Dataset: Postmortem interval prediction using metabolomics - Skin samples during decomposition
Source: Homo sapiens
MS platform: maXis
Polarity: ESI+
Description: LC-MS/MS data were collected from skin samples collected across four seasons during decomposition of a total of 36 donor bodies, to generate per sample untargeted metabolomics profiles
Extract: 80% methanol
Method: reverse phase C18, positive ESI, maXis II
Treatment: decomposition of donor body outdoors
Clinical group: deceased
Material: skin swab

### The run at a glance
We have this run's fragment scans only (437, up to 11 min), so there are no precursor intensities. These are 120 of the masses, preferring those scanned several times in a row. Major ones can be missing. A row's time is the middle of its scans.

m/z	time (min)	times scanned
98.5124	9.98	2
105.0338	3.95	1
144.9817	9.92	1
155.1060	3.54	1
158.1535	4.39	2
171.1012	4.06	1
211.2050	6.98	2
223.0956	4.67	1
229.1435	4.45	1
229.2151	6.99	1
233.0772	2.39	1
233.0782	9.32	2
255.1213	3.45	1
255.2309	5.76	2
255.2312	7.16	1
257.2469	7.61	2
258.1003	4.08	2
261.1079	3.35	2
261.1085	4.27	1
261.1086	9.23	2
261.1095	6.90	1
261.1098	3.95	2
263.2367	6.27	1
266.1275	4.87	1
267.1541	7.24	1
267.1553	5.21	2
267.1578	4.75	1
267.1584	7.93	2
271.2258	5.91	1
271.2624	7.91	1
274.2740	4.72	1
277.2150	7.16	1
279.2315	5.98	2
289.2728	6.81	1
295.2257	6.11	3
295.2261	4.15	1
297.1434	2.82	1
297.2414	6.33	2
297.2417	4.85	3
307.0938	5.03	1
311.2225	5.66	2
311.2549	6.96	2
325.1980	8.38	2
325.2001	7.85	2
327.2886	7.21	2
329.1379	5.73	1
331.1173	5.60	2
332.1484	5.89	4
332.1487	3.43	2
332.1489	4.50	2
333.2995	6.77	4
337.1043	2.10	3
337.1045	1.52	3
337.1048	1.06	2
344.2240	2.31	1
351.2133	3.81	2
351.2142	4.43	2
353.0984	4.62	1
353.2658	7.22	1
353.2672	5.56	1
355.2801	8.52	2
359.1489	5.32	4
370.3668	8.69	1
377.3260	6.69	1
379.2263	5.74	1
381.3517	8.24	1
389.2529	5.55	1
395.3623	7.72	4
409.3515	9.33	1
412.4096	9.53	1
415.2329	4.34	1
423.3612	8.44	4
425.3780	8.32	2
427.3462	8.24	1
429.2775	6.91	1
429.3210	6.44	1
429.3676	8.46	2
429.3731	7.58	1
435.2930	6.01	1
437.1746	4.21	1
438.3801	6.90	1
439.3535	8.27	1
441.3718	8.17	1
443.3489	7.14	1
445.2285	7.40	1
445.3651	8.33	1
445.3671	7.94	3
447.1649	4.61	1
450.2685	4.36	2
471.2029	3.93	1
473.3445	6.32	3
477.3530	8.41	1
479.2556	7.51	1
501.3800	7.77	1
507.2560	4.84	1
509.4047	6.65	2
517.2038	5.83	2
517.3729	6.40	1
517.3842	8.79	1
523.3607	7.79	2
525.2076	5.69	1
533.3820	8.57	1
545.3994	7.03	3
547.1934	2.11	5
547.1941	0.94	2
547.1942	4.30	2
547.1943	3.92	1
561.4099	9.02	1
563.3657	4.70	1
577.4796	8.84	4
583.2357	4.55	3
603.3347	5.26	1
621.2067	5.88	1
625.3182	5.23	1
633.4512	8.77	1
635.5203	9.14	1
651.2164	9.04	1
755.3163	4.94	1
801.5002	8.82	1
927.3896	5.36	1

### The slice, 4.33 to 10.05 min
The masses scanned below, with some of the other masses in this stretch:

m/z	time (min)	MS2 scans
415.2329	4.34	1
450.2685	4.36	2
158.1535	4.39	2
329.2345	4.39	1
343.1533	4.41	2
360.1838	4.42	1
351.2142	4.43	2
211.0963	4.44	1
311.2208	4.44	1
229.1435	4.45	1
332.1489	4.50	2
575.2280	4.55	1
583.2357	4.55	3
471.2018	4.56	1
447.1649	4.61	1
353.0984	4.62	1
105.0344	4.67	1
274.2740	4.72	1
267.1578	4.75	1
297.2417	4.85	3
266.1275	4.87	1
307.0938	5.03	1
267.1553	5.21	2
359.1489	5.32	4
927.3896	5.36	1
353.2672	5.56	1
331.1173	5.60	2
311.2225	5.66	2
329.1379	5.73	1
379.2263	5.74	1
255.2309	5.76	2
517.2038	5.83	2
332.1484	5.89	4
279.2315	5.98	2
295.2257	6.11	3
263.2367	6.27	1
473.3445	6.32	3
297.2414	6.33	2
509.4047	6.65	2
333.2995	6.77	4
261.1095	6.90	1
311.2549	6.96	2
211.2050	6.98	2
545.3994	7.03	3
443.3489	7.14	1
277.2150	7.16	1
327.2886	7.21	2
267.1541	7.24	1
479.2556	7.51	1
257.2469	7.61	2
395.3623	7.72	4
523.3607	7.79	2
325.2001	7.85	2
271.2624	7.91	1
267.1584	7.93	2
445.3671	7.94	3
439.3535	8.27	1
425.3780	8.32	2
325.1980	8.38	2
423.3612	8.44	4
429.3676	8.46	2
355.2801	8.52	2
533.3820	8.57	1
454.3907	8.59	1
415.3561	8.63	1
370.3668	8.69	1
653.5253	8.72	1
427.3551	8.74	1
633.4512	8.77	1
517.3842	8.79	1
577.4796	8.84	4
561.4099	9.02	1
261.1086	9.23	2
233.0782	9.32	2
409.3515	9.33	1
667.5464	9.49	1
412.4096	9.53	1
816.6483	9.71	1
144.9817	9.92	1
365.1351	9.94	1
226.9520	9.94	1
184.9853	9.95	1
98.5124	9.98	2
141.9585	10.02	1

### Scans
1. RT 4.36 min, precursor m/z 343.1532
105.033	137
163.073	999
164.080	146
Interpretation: The ion is C20H23O5+. A better scan would help confirm this. Much of the strong signal is not assigned to this ion.

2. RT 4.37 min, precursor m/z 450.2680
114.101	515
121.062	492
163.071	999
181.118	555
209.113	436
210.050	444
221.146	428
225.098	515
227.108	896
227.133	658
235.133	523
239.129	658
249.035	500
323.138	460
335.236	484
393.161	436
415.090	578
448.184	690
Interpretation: The ion is C21H40NO9+. A better scan would help confirm this. Much of the strong signal is not assigned to this ion.

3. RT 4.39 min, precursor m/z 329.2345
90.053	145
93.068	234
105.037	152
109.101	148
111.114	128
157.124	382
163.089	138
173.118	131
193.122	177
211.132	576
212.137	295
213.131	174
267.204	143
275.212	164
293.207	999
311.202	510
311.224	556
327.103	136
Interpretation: Best ion formula, uncertain: C18H33O5+. A better scan would help confirm this. Much of the strong signal is not assigned to this ion.

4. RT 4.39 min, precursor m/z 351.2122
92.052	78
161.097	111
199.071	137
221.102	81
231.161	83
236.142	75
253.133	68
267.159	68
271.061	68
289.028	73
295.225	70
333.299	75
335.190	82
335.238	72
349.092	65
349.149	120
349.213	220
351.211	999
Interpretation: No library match. No formula scored well.

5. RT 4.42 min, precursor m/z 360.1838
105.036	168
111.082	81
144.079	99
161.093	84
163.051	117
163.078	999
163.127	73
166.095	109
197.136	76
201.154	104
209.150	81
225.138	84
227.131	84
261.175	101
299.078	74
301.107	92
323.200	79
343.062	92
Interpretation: Best ion formula, uncertain: C20H26NO5+. A better scan would help confirm this. Much of the strong signal is not assigned to this ion.

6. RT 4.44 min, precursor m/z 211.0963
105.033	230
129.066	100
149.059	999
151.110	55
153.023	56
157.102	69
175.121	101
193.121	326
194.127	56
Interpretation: [M+H]+ of C11H14O4; best candidate, uncertain: 2-(2-Hydroxyethoxy)ethyl benzoate, O=C(OCCOCCO)c1ccccc1. A better scan would help confirm this.
Assigned peaks: 149.059 = C9H9O2+ (loss of C2H6O2) | 105.033 = C7H5O+ (loss of C4H10O3)
Candidates for C11H14O4 [M+H]+, with the chance of each: 0.51 2-(2-Hydroxyethoxy)ethyl benzoate, O=C(OCCOCCO)c1ccccc1 | 0.49 none of these

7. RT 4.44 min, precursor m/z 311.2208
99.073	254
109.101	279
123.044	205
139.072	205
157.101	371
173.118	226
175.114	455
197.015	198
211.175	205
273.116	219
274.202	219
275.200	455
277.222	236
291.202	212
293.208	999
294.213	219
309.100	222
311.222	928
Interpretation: The ion is C18H31O4+. A better scan would help confirm this. Much of the strong signal is not assigned to this ion.

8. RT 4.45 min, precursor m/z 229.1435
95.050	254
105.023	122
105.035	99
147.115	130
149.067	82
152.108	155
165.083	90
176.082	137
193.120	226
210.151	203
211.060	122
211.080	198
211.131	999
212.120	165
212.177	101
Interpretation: Ion C12H21O4+, likely [M+H]+ of C12H20O4; structure open.

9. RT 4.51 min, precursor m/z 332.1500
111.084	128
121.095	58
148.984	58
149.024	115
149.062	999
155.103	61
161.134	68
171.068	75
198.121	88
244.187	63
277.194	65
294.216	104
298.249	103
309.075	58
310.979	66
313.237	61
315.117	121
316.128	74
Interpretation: The ion is C18H22NO5+. A better scan would help confirm this. Much of the strong signal is not assigned to this ion.

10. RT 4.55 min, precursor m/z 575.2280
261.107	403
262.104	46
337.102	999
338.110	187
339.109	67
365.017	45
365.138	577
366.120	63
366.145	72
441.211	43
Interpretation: Ion C31H36NaO9+, likely [M+Na]+ of C31H36O9; structure open. A better scan would help confirm this.
Assigned peaks: 339.109 = C16H19O8+ | 337.102 = C18H18NaO5+

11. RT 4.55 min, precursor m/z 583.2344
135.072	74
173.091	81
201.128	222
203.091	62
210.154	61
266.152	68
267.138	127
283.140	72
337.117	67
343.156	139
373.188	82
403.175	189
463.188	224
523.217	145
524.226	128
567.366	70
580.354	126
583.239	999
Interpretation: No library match. No formula scored well. Neutral losses: C2H4O2 to 523.217, C6H12O6 to 403.175.

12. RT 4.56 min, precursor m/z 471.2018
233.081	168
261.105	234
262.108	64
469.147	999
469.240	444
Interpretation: Best ion formula, uncertain: C24H32NaO8+. A better scan would help confirm this. Much of the strong signal is not assigned to this ion.

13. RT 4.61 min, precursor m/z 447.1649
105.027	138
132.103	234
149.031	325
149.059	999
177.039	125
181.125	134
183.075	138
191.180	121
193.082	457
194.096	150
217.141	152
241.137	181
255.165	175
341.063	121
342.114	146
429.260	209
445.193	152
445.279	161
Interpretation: The ion is C23H27O9+. A better scan would help confirm this. Much of the strong signal is not assigned to this ion.

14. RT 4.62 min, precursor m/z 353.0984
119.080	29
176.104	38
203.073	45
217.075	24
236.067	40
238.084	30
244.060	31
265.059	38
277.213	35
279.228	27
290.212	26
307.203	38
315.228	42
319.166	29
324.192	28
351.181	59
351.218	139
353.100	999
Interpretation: Best ion formula, uncertain: C18H18NaO6+. This ion alone may not settle the call.

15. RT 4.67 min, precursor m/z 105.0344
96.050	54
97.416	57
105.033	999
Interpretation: The ion is C7H5O+. May be an in-source fragment.

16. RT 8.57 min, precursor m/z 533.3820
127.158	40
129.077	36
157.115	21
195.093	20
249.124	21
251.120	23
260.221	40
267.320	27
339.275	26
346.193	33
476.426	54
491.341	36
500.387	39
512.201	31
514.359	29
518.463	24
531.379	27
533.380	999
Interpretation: Best ion formula, uncertain: C30H54NaO6+. This ion alone may not settle the call.

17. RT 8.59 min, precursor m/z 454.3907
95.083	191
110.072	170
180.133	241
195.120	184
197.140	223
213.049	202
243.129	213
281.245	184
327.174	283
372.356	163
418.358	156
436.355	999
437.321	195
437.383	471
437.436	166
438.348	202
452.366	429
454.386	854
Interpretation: Best ion formula, uncertain: C27H52NO4+. A better scan would help confirm this.

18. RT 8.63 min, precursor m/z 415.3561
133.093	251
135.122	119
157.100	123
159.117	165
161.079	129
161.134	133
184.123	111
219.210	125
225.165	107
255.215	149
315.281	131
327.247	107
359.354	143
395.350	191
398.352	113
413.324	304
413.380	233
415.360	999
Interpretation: Best ion formula, uncertain: C28H47O2+. A better scan would help confirm this.

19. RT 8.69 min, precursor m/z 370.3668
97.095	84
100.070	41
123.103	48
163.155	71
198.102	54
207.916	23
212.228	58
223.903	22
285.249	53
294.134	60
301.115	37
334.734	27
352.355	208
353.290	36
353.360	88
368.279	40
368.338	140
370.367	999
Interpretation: Best ion formula, uncertain: C23H48NO2+.

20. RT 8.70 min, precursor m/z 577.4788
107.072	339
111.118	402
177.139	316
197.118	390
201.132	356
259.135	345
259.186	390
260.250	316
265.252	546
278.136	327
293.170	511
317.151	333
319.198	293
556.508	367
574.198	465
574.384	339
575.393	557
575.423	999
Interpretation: Best ion formula, uncertain: C36H65O5+. A better scan would help confirm this. Much of the strong signal is not assigned to this ion.

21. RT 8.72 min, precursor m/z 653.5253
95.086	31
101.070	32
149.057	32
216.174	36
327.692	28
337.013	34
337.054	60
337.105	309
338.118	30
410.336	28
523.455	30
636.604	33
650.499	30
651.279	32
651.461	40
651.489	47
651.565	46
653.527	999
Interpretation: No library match. No formula scored well. Fragments with one fitting formula: 101.070 C4H9N2O+, 95.086 C7H11+.

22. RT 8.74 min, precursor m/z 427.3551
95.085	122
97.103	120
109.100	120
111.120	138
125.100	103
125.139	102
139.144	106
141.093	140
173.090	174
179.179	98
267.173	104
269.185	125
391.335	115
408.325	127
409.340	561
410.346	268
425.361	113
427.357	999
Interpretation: Best ion formula, uncertain: C29H47O2+. A better scan would help confirm this.

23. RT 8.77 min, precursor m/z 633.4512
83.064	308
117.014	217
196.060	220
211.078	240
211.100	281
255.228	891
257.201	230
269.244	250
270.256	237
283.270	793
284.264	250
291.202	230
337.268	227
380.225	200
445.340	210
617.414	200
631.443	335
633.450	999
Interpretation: Best ion formula, uncertain: C39H62NaO5+. This ion alone may not settle the call. Much of the strong signal is not assigned to this ion.

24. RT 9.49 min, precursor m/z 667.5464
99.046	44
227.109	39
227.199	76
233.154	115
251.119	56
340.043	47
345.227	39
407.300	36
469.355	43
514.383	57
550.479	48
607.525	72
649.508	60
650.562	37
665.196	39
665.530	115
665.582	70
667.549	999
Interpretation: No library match. No formula scored well. Neutral losses: C2H4O2 to 607.525. Fragments with one fitting formula: 99.046 C5H7O2+.

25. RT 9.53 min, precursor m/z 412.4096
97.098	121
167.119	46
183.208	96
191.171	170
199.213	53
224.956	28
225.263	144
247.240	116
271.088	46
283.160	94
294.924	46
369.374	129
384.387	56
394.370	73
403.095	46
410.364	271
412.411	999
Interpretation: Best ion formula, uncertain: C26H54NO2+. A better scan would help confirm this.

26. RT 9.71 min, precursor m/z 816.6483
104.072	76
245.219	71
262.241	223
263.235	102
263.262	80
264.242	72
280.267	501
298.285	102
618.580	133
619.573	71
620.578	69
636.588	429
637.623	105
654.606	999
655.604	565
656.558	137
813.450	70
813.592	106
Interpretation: Ion C46H90NO10+, likely [M+H]+ of C46H89NO10; structure open. A better scan would help confirm this.
Assigned peaks: 655.604 = C44H79O3+ | 654.606 = C40H80NO5+ (loss of C6H10O5) | 637.623 = C45H81O+ | 636.588 = C40H78NO4+ (loss of C6H12O6) | 620.578 = C43H74NO+ | 619.573 = C40H75O4+ (loss of C6H15NO6) | 618.580 = C40H76NO3+ (loss of C6H14O7) | 263.235 = C18H31O+ | 104.072 = C4H10NO2+

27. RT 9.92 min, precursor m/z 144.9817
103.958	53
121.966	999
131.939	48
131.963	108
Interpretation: Reads as inorganic or metal-containing ion.

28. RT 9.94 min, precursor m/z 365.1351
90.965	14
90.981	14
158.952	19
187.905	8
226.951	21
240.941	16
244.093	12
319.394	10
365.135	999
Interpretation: Best ion formula, uncertain: C20H22NaO5+. This ion alone may not settle the call.

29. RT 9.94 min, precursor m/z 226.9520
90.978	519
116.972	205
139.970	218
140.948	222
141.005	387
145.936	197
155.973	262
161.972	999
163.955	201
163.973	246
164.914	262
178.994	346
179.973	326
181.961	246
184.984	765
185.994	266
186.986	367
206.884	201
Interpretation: Reads as salt cluster ion. A better scan would help confirm this.

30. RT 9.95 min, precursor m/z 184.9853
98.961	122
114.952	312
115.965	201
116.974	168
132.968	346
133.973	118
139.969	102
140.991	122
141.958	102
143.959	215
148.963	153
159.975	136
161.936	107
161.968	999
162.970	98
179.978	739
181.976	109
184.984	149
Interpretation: Reads as inorganic or metal-containing ion.

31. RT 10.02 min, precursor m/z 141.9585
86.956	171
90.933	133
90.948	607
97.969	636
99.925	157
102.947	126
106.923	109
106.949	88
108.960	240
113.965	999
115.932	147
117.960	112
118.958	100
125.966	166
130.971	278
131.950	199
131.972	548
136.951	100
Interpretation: Reads as inorganic or metal-containing ion.

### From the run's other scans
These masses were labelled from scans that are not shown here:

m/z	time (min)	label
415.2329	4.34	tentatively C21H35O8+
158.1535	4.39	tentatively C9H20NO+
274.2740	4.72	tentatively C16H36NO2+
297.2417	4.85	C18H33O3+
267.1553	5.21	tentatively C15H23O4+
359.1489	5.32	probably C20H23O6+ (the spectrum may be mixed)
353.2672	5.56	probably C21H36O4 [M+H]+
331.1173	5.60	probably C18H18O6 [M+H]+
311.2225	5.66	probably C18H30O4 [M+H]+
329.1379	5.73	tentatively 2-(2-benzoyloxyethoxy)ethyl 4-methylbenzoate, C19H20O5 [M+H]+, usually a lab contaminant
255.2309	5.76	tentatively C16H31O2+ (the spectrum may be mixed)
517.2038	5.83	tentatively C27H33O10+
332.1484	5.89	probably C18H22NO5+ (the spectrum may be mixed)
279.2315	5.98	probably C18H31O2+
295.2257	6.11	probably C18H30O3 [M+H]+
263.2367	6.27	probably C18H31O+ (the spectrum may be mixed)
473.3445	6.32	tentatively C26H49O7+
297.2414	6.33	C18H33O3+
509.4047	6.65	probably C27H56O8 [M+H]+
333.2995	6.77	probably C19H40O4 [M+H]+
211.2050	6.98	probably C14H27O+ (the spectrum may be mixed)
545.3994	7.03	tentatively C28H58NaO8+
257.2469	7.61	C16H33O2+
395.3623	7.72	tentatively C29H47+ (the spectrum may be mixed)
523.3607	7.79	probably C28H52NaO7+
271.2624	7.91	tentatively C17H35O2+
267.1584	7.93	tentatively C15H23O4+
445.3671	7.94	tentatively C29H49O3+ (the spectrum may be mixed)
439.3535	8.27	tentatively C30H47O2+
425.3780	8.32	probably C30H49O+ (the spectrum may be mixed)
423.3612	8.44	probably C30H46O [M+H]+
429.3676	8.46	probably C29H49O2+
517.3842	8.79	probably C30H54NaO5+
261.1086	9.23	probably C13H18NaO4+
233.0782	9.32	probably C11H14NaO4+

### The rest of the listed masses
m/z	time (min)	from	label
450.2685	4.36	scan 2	probably C21H40NO9+ (the spectrum may be mixed)
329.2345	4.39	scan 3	tentatively C18H33O5+ (the spectrum may be mixed)
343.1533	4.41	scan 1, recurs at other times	probably C20H23O5+ (the spectrum may be mixed) (perhaps background, or a peak's tail)
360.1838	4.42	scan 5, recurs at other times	tentatively C20H26NO5+ (the spectrum may be mixed) (perhaps background, or a peak's tail)
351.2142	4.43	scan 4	not assigned
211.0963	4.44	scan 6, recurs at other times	tentatively 2-(2-Hydroxyethoxy)ethyl benzoate, C11H14O4 [M+H]+, usually a lab contaminant (perhaps background, or a peak's tail)
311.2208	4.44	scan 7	probably C18H31O4+ (the spectrum may be mixed)
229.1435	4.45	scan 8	probably C12H20O4 [M+H]+
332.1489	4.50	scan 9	probably C18H22NO5+ (the spectrum may be mixed)
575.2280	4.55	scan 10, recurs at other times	probably C31H36O9 [M+Na]+ (perhaps background, or a peak's tail)
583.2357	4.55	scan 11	not assigned
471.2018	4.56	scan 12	tentatively C24H32NaO8+ (the spectrum may be mixed)
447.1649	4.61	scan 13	probably C23H27O9+ (the spectrum may be mixed)
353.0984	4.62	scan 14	tentatively C18H18NaO6+
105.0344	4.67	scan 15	probably C7H5O+
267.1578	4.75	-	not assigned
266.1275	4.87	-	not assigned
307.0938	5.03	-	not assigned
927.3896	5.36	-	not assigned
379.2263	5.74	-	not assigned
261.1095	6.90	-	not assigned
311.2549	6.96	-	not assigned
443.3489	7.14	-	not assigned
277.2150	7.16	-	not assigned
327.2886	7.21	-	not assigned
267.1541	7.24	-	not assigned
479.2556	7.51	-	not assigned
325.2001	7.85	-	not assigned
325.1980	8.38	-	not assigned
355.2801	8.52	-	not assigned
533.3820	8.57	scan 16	tentatively C30H54NaO6+
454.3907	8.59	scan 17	tentatively C27H52NO4+
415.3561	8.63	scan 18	tentatively C28H47O2+
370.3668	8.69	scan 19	tentatively C23H48NO2+
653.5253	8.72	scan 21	not assigned
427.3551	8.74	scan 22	tentatively C29H47O2+
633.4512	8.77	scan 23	tentatively C39H62NaO5+ (the spectrum may be mixed)
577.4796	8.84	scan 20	tentatively C36H65O5+ (the spectrum may be mixed)
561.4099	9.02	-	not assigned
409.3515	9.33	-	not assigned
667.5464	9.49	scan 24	not assigned
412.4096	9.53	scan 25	tentatively C26H54NO2+
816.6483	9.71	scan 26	probably C46H89NO10 [M+H]+
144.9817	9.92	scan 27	probably an inorganic or metal-containing ion
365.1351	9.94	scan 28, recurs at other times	tentatively C20H22NaO5+ (perhaps background, or a peak's tail)
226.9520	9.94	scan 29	probably a salt cluster ion
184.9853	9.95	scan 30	probably an inorganic or metal-containing ion
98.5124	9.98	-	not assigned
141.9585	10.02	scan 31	probably an inorganic or metal-containing ion